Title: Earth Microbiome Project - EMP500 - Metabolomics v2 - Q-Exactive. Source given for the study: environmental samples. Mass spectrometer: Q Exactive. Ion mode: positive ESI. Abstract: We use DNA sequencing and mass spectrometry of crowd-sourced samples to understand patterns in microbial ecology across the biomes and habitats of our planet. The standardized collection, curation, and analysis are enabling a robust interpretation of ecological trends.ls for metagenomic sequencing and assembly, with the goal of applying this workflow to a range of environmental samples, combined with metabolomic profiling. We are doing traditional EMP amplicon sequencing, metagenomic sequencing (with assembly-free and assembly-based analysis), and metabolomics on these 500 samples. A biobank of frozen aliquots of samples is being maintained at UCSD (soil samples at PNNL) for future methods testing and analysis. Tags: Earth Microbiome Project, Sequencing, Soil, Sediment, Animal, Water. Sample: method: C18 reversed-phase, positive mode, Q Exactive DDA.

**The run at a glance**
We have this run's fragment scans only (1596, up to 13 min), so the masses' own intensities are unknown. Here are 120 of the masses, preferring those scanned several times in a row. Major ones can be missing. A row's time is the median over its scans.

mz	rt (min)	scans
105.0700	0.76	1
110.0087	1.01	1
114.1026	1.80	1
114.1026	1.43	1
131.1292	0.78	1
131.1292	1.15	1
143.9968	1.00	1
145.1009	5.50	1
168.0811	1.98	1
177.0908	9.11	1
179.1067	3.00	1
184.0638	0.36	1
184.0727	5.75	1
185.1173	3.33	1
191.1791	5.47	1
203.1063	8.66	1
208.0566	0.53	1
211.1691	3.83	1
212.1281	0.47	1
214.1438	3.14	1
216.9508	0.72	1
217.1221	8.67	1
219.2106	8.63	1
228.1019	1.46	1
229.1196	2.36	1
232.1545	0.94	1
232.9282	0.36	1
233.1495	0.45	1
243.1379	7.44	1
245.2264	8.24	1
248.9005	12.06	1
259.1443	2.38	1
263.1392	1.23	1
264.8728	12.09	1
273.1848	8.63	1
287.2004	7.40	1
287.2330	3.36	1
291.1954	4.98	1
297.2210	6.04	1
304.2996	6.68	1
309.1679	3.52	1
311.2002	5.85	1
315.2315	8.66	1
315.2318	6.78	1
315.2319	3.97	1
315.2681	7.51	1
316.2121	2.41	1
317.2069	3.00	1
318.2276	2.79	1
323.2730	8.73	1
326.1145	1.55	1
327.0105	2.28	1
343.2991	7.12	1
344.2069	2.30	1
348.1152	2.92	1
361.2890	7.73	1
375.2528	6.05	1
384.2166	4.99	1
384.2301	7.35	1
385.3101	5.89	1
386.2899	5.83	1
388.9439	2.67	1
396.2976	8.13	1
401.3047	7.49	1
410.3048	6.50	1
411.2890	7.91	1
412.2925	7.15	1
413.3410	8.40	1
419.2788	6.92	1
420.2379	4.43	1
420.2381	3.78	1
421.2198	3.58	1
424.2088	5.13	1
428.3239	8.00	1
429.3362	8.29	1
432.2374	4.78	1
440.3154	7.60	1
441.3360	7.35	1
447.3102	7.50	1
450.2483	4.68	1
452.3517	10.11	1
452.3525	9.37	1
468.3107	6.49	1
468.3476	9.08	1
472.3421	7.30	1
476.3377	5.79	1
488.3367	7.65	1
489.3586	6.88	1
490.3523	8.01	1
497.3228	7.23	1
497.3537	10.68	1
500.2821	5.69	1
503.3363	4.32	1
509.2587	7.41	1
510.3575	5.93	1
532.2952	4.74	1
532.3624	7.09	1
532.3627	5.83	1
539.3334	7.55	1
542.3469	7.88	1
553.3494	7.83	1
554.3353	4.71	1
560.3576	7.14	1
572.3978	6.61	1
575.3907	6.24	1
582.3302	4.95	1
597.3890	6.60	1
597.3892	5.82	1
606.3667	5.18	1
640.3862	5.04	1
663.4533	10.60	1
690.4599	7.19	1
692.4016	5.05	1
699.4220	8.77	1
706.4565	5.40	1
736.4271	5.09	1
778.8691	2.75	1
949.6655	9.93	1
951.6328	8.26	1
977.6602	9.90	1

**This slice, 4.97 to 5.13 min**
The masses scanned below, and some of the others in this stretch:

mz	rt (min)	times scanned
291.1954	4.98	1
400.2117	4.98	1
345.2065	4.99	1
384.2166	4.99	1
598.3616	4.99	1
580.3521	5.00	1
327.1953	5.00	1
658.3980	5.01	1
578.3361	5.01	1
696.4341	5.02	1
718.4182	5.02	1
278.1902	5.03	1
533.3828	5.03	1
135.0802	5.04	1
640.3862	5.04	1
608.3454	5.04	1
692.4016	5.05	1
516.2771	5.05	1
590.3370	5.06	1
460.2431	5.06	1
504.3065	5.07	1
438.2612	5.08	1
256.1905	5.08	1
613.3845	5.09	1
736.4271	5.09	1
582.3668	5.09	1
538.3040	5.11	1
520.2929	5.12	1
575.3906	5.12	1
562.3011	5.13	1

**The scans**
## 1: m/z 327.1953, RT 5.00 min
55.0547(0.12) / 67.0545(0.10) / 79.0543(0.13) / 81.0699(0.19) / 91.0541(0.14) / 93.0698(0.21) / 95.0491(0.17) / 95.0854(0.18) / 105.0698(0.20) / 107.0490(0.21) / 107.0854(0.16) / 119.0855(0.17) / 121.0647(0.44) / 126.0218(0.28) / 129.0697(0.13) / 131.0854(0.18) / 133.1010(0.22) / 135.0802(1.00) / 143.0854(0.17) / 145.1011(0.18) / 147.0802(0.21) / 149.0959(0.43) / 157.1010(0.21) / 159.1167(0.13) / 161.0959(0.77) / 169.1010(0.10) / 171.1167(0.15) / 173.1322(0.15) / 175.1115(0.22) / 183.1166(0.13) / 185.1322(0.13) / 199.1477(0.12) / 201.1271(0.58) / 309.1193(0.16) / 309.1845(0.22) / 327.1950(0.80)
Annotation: Ion formula C21H27O3+; adduct and structure open.
Assigned peaks:
- 327.1950 precursor
- 309.1845 C21H25O2+ loss of H2O
- 201.1271 C14H17O+
- 199.1477 C15H19+
- 185.1322 C14H17+
- 183.1166 C14H15+
- 175.1115 C12H15O+
- 173.1322 C13H17+
- 171.1167 C13H15+
- 169.1010 C13H13+
- 161.0959 C11H13O+
- 159.1167 C12H15+
- 157.1010 C12H13+
- 149.0959 C10H13O+
- 147.0802 C10H11O+
- 145.1011 C11H13+
- 143.0854 C11H11+
- 135.0802 C9H11O+
- 131.0854 C10H11+
- 129.0697 C10H9+
- 121.0647 C8H9O+
- 119.0855 C9H11+
- 107.0854 C8H11+
- 107.0490 C7H7O+
- 105.0698 C8H9+
- 95.0854 C7H11+
- 95.0491 C6H7O+
- 93.0698 C7H9+
- 91.0541 C7H7+
- 81.0699 C6H9+
- 79.0543 C6H7+
- 67.0545 C5H7+
- 55.0547 C4H7+

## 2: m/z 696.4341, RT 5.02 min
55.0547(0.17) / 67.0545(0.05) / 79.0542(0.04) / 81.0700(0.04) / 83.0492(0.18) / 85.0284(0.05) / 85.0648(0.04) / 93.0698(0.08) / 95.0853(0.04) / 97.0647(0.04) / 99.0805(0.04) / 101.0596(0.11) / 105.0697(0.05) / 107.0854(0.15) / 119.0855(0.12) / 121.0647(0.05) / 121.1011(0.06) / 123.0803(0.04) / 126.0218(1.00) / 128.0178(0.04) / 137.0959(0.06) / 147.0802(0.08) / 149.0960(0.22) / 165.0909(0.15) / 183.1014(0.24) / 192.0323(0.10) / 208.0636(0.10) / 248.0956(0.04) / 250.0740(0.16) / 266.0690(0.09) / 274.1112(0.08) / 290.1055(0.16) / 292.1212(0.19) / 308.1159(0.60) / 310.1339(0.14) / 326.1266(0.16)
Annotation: Fragments with one fitting formula: 149.0960 C10H13O+, 137.0959 C9H13O+, 121.0647 C8H9O+, 119.0855 C9H11+, 107.0854 C8H11+, 101.0596 C5H9O2+, 93.0698 C7H9+, 83.0492 C5H7O+, 55.0547 C4H7+.

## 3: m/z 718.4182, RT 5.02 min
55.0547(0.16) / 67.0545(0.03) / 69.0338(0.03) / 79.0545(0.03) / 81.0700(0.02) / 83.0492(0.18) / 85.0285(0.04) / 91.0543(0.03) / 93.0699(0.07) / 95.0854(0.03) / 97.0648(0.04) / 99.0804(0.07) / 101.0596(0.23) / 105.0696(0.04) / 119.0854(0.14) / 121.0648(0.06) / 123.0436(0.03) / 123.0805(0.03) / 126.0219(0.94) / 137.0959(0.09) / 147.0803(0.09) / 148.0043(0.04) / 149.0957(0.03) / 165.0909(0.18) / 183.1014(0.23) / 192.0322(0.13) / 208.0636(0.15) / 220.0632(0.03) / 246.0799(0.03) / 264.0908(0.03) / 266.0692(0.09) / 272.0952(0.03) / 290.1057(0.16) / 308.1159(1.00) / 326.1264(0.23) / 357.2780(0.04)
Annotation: Fragments with one fitting formula: 137.0959 C9H13O+, 121.0648 C8H9O+, 119.0854 C9H11+, 101.0596 C5H9O2+, 99.0804 C6H11O+, 93.0699 C7H9+, 83.0492 C5H7O+, 55.0547 C4H7+.

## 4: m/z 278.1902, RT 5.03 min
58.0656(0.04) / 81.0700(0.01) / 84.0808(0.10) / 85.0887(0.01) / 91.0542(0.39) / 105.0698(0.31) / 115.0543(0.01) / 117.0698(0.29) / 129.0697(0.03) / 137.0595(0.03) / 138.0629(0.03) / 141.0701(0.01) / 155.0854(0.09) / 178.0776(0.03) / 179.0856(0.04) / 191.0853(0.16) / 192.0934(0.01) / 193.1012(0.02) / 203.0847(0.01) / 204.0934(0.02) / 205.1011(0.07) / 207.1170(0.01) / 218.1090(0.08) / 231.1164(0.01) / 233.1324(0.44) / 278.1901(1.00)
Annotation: C20H23N, seen as [M+H]+. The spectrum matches Amitriptyline, CN(C)CCC=C1c2ccccc2CCc2ccccc21 (MSI level 2).
Assigned peaks:
- 278.1901 precursor
- 233.1324 C18H17+ loss of C2H7N
- 218.1090 C17H14+•
- 207.1170 C16H15+ loss of C4H9N
- 205.1011 C16H13+ loss of C4H11N
- 193.1012 C15H13+ loss of C5H11N
- 191.0853 C15H11+ loss of C5H13N
- 179.0856 C14H11+ loss of C6H13N
- 155.0854 C12H11+
- 141.0701 C11H9+
- 129.0697 C10H9+
- 117.0698 C9H9+
- 115.0543 C9H7+
- 105.0698 C8H9+
- 91.0542 C7H7+ benzyl/tropylium
- 84.0808 C5H10N+
- 58.0656 C3H8N+ dimethyliminium

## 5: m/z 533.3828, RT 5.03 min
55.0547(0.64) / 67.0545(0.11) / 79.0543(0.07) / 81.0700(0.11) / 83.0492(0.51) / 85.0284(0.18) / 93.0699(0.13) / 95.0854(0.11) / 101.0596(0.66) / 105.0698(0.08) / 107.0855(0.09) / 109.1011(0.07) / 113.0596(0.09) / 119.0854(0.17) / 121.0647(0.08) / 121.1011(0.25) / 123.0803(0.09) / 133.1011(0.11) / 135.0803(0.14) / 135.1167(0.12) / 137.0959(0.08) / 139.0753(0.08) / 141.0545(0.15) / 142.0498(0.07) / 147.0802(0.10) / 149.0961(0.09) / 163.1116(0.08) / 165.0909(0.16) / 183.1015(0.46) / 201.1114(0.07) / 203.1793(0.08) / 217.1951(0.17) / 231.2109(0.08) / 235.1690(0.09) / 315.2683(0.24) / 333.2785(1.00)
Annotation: Ion formula C32H53O6+; adduct and structure open.
Assigned peaks:
- 333.2785 C22H37O2+
- 315.2683 C22H35O+
- 235.1690 C15H23O2+
- 231.2109 C17H27+
- 217.1951 C16H25+
- 203.1793 C15H23+
- 201.1114 C10H17O4+
- 183.1015 C10H15O3+
- 165.0909 C10H13O2+
- 163.1116 C11H15O+
- 149.0961 C10H13O+
- 147.0802 C10H11O+
- 141.0545 C7H9O3+
- 139.0753 C8H11O2+
- 137.0959 C9H13O+
- 135.0803 C9H11O+
- 123.0803 C8H11O+
- 121.0647 C8H9O+
- 119.0854 C9H11+
- 113.0596 C6H9O2+
- 109.1011 C8H13+
- 107.0855 C8H11+
- 105.0698 C8H9+
- 101.0596 C5H9O2+
- 95.0854 C7H11+
- 93.0699 C7H9+
- 85.0284 C4H5O2+
- 83.0492 C5H7O+
- 81.0700 C6H9+
- 79.0543 C6H7+
- 67.0545 C5H7+
- 55.0547 C4H7+

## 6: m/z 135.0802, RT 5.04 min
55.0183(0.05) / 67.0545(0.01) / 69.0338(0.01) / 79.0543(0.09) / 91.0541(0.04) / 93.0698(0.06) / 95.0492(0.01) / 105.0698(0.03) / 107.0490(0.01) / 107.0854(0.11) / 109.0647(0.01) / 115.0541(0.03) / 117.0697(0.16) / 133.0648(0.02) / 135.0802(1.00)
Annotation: Ion formula C9H11O+; adduct and structure open.
Assigned peaks:
- 135.0802 precursor
- 117.0697 C9H9+ loss of H2O
- 109.0647 C7H9O+ loss of C2H2
- 107.0854 C8H11+ loss of CO
- 107.0490 C7H7O+ loss of C2H4
- 105.0698 C8H9+ loss of CH2O
- 95.0492 C6H7O+ loss of C3H4
- 93.0698 C7H9+ loss of C2H2O
- 91.0541 C7H7+ loss of C2H4O
- 79.0543 C6H7+ loss of C3H4O
- 67.0545 C5H7+ loss of C4H4O
- 55.0183 C3H3O+ loss of C6H8

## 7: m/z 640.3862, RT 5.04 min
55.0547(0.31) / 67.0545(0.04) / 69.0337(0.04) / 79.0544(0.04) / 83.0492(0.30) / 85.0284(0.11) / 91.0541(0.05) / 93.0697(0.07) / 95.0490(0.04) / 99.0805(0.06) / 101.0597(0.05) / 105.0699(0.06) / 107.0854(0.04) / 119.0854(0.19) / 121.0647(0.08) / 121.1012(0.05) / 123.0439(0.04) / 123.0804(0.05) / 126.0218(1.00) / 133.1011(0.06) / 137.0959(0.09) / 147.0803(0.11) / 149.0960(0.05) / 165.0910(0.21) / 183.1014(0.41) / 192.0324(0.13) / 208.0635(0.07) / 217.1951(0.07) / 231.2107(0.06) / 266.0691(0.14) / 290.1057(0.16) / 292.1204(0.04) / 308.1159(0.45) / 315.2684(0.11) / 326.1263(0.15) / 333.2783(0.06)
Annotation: Fragments with one fitting formula: 137.0959 C9H13O+, 121.0647 C8H9O+, 119.0854 C9H11+, 105.0699 C8H9+, 101.0597 C5H9O2+, 99.0805 C6H11O+, 93.0697 C7H9+, 85.0284 C4H5O2+, 83.0492 C5H7O+, 55.0547 C4H7+.

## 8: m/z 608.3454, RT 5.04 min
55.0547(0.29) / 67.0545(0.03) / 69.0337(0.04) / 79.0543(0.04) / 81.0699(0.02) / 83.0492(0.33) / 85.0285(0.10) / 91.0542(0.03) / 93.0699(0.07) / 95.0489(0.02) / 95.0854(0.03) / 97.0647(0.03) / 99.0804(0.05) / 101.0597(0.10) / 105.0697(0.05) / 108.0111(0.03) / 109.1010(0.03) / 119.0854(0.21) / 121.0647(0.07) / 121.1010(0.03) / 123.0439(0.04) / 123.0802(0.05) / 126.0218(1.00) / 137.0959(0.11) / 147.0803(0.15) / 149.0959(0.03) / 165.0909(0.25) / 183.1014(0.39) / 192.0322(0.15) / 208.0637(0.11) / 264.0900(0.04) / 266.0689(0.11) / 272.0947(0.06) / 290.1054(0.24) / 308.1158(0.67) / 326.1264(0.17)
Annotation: Tentative formulas, best first: C29H54NO10S+ 0.74. Assuming C29H54NO10S+: assigned ions: 326.1264 C12H24NO7S+, 308.1158 C12H22NO6S+, 290.1054 C12H20NO5S+, 272.0947 C12H18NO4S+, 266.0689 C9H16NO6S+, 208.0637 C7H14NO4S+, 192.0322 C6H10NO4S+, 183.1014 C10H15O3+, 165.0909 C10H13O2+, 147.0803 C10H11O+, 137.0959 C9H13O+, 126.0218 C2H8NO3S+, 123.0802 C8H11O+, 123.0439 C7H7O2+, 121.0647 C8H9O+, 119.0854 C9H11+, 105.0697 C8H9+, 101.0597 C5H9O2+, 99.0804 C6H11O+, 93.0699 C7H9+, 85.0285 C4H5O2+, 83.0492 C5H7O+, 79.0543 C6H7+, 69.0337 C4H5O+, 55.0547 C4H7+.

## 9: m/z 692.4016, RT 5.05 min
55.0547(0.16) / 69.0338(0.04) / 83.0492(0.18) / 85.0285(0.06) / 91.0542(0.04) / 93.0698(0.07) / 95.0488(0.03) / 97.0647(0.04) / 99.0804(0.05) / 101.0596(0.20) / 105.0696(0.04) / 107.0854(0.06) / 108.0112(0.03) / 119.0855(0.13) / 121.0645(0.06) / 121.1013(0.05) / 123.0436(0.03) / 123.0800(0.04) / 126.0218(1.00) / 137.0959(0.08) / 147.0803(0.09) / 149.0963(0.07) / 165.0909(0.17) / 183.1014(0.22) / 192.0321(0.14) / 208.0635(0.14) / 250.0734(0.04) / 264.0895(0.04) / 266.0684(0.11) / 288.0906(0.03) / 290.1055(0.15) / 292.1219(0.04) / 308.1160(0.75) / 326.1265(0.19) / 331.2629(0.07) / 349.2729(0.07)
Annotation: Fragments with one fitting formula: 149.0963 C10H13O+, 137.0959 C9H13O+, 121.0645 C8H9O+, 119.0855 C9H11+, 107.0854 C8H11+, 101.0596 C5H9O2+, 93.0698 C7H9+, 85.0285 C4H5O2+, 83.0492 C5H7O+, 55.0547 C4H7+.

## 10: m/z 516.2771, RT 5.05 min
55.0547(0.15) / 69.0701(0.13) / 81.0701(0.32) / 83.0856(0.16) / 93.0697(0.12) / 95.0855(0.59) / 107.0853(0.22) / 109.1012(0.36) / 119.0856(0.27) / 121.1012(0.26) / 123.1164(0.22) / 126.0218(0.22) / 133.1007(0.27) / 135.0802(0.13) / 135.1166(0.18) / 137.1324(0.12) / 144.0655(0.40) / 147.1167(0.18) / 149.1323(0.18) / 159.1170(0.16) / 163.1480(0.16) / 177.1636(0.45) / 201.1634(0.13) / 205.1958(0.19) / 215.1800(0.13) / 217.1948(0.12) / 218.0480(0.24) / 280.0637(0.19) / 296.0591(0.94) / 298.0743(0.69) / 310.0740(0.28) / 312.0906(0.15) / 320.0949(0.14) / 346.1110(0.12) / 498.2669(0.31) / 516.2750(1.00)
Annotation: Neutral losses: H2O to 498.2669. Tentative formulas, best first: C29H42NO5S+ 0.69. Assuming C29H42NO5S+: assigned ions: 498.2669 C29H40NO4S+, 346.1110 C18H20NO4S+, 320.0949 C16H18NO4S+, 312.0906 C14H18NO5S+, 310.0740 C14H16NO5S+, 298.0743 C13H16NO5S+, 296.0591 C13H14NO5S+, 280.0637 C13H14NO4S+, 218.0480 C8H12NO4S+, 217.1948 C16H25+, 215.1800 C16H23+, 205.1958 C15H25+, 201.1634 C15H21+, 177.1636 C13H21+, 163.1480 C12H19+, 159.1170 C12H15+, 149.1323 C11H17+, 147.1167 C11H15+, 144.0655 C6H10NO3+, 137.1324 C10H17+, 135.0802 C9H11O+, 126.0218 C2H8NO3S+, 119.0856 C9H11+, 109.1012 C8H13+, 107.0853 C8H11+, 95.0855 C7H11+, 93.0697 C7H9+, 83.0856 C6H11+, 81.0701 C6H9+, 69.0701 C5H9+, 55.0547 C4H7+.

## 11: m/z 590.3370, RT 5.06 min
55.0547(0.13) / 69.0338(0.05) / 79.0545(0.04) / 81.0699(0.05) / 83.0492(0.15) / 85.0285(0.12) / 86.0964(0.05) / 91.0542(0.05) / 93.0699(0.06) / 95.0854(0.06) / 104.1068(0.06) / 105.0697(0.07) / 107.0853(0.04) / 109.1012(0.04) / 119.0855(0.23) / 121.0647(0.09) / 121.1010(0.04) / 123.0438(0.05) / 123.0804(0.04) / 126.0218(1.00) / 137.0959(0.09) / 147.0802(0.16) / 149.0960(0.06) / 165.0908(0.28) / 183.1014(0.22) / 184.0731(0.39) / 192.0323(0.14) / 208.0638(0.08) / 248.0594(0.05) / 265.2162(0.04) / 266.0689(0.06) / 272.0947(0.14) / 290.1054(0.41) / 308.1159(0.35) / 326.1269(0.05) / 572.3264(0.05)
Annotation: Fragments with one fitting formula: 149.0960 C10H13O+, 137.0959 C9H13O+, 123.0438 C7H7O2+, 121.0647 C8H9O+, 119.0855 C9H11+, 105.0697 C8H9+, 104.1068 C5H14NO+, 95.0854 C7H11+, 93.0699 C7H9+, 86.0964 C5H12N+, 85.0285 C4H5O2+, 83.0492 C5H7O+, 69.0338 C4H5O+, 55.0547 C4H7+.

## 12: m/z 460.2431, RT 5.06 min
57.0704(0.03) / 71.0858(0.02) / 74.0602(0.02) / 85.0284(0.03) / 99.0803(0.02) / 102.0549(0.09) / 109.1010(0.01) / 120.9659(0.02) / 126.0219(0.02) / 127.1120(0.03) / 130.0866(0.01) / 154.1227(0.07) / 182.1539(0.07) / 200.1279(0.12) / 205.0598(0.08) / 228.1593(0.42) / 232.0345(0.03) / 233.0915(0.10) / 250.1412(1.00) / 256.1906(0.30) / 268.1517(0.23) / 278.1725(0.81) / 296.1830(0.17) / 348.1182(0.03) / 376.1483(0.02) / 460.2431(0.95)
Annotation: Fragments with one fitting formula: 154.1227 C9H16NO+, 102.0549 C4H8NO2+. Tentative formulas, best first: C20H40NNaO7P+ 0.16.

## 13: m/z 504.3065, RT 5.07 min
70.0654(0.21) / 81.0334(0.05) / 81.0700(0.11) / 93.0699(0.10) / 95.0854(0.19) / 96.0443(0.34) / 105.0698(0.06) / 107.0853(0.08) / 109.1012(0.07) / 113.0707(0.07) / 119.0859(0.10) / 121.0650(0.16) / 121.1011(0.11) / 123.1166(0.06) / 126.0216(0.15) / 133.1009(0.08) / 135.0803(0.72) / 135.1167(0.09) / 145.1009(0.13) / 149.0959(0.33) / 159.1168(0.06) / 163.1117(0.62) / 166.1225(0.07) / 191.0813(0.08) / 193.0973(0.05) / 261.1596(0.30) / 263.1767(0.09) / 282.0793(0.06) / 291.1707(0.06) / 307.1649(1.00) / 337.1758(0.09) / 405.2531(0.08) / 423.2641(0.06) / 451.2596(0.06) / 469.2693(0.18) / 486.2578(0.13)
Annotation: Ion formula probably C27H42N3O6+.
Assigned peaks:
- 469.2693 C27H37N2O5+ loss of H2O + NH3
- 451.2596 C27H35N2O4+ loss of 2 H2O + NH3
- 423.2641 C26H35N2O3+
- 405.2531 C26H33N2O2+
- 337.1758 C17H25N2O5+
- 307.1649 C16H23N2O4+
- 291.1707 C16H23N2O3+
- 261.1596 C15H21N2O2+
- 193.0973 C10H13N2O2+
- 191.0813 C10H11N2O2+
- 166.1225 C10H16NO+
- 163.1117 C11H15O+
- 159.1168 C12H15+
- 149.0959 C10H13O+
- 145.1009 C11H13+
- 135.0803 C9H11O+
- 121.0650 C8H9O+
- 119.0859 C9H11+
- 113.0707 C5H9N2O+
- 109.1012 C8H13+
- 107.0853 C8H11+
- 105.0698 C8H9+
- 96.0443 C5H6NO+
- 95.0854 C7H11+
- 93.0699 C7H9+
- 81.0700 C6H9+
- 81.0334 C5H5O+
- 70.0654 C4H8N+

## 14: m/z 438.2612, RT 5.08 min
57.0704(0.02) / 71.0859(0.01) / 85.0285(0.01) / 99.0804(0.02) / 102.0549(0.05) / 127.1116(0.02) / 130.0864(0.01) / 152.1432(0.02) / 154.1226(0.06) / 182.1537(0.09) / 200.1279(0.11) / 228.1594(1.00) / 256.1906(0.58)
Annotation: Tentative formulas, best first: C20H41NO7P+ 0.73. If right, neutral C20H40NO7P, [M+H]+. Assuming C20H41NO7P+: peaks explained: 256.1906 C14H26NO3+, 228.1594 C12H22NO3+, 200.1279 C10H18NO3+, 182.1537 C11H20NO+, 154.1226 C9H16NO+, 102.0549 C4H8NO2+.

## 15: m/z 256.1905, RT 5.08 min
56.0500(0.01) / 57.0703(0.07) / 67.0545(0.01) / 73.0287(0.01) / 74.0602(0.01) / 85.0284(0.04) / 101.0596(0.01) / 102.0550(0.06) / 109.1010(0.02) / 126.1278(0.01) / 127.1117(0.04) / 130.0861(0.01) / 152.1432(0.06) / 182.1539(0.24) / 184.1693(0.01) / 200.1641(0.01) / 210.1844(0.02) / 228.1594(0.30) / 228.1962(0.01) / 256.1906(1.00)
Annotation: Ion formula C14H26NO3+; adduct and structure open.
Assigned peaks:
- 256.1906 precursor
- 228.1594 C12H22NO3+ loss of C2H4
- 210.1844 C13H24NO+ loss of CH2O2
- 182.1539 C11H20NO+ loss of C3H6O2
- 152.1432 C10H18N+
- 127.1117 C8H15O+
- 126.1278 C8H16N+
- 109.1010 C8H13+
- 102.0550 C4H8NO2+
- 85.0284 C4H5O2+
- 73.0287 C3H5O2+
- 57.0703 C4H9+
- 56.0500 C3H6N+

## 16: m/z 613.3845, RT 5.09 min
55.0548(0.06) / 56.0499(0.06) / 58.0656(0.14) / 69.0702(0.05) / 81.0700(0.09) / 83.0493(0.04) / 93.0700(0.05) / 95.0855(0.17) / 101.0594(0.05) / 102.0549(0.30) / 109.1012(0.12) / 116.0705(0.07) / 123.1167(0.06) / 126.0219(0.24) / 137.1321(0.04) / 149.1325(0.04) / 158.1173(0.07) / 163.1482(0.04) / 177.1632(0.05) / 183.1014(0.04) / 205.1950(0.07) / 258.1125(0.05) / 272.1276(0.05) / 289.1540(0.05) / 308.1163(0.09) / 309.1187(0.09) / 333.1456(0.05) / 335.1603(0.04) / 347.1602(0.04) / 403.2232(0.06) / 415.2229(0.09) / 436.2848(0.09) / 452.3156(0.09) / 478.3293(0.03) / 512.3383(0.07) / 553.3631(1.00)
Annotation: Ion formula probably C35H53N2O7+.
Assigned peaks:
- 553.3631 C33H49N2O5+ loss of C2H4O2
- 512.3383 C31H46NO5+
- 452.3156 C29H42NO3+
- 436.2848 C28H38NO3+
- 415.2229 C23H31N2O5+
- 403.2232 C22H31N2O5+
- 335.1603 C17H23N2O5+
- 333.1456 C17H21N2O5+
- 289.1540 C16H21N2O3+
- 272.1276 C16H18NO3+
- 258.1125 C15H16NO3+
- 205.1950 C15H25+
- 177.1632 C13H21+
- 163.1482 C12H19+
- 158.1173 C8H16NO2+
- 116.0705 C5H10NO2+
- 109.1012 C8H13+
- 102.0549 C4H8NO2+
- 101.0594 C5H9O2+
- 95.0855 C7H11+
- 93.0700 C7H9+
- 81.0700 C6H9+
- 69.0702 C5H9+
- 58.0656 C3H8N+
- 56.0499 C3H6N+
- 55.0548 C4H7+

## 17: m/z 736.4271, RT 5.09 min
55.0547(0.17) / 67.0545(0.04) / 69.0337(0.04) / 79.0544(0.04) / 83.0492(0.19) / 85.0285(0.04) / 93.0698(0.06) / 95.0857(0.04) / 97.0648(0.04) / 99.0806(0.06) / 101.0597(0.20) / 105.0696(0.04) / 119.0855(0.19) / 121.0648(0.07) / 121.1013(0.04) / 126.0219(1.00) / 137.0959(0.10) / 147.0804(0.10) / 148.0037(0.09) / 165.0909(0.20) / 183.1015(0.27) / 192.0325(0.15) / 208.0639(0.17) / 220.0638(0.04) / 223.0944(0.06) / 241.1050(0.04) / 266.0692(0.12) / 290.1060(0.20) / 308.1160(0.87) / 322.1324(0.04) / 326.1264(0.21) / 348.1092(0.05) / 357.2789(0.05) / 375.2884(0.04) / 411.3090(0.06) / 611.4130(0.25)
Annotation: Fragments with one fitting formula: 137.0959 C9H13O+, 121.0648 C8H9O+, 119.0855 C9H11+, 101.0597 C5H9O2+, 99.0806 C6H11O+, 93.0698 C7H9+, 83.0492 C5H7O+, 55.0547 C4H7+. Tentative formulas, best first: C36H66NO12S+ 0.12.

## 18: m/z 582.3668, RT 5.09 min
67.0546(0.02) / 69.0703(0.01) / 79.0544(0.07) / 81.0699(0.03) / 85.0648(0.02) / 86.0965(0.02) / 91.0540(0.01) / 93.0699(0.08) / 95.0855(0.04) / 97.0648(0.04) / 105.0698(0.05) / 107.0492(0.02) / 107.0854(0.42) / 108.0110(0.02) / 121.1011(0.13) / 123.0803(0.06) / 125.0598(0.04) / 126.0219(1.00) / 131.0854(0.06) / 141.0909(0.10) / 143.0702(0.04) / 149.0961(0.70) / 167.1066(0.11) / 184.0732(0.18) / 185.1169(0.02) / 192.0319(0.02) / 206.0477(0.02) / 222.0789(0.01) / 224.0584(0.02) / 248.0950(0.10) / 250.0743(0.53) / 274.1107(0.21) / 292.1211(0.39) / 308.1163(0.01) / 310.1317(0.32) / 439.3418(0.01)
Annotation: Fragments with one fitting formula: 149.0961 C10H13O+, 141.0909 C8H13O2+, 131.0854 C10H11+, 123.0803 C8H11O+, 107.0854 C8H11+, 105.0698 C8H9+, 93.0699 C7H9+, 79.0544 C6H7+.

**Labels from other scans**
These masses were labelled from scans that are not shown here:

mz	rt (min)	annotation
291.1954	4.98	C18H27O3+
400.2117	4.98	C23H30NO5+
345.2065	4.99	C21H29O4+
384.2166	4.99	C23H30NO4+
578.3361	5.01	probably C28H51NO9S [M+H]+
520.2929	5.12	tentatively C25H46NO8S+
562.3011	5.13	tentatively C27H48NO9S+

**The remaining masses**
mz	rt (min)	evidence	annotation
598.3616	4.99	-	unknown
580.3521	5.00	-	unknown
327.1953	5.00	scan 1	C21H27O3+
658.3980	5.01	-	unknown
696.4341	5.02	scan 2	unknown
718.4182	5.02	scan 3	unknown
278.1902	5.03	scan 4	putatively Amitriptyline, C20H23N [M+H]+
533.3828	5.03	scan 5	C32H53O6+
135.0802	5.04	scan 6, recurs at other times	C9H11O+ (perhaps background, or a peak's tail)
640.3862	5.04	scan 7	unknown
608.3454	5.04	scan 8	unknown
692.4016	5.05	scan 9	unknown
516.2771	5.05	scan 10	unknown
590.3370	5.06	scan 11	unknown
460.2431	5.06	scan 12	unknown
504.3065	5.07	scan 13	tentatively C27H42N3O6+
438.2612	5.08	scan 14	unknown
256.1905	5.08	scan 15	C14H26NO3+
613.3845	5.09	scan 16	tentatively C35H53N2O7+
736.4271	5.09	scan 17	unknown
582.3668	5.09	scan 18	unknown
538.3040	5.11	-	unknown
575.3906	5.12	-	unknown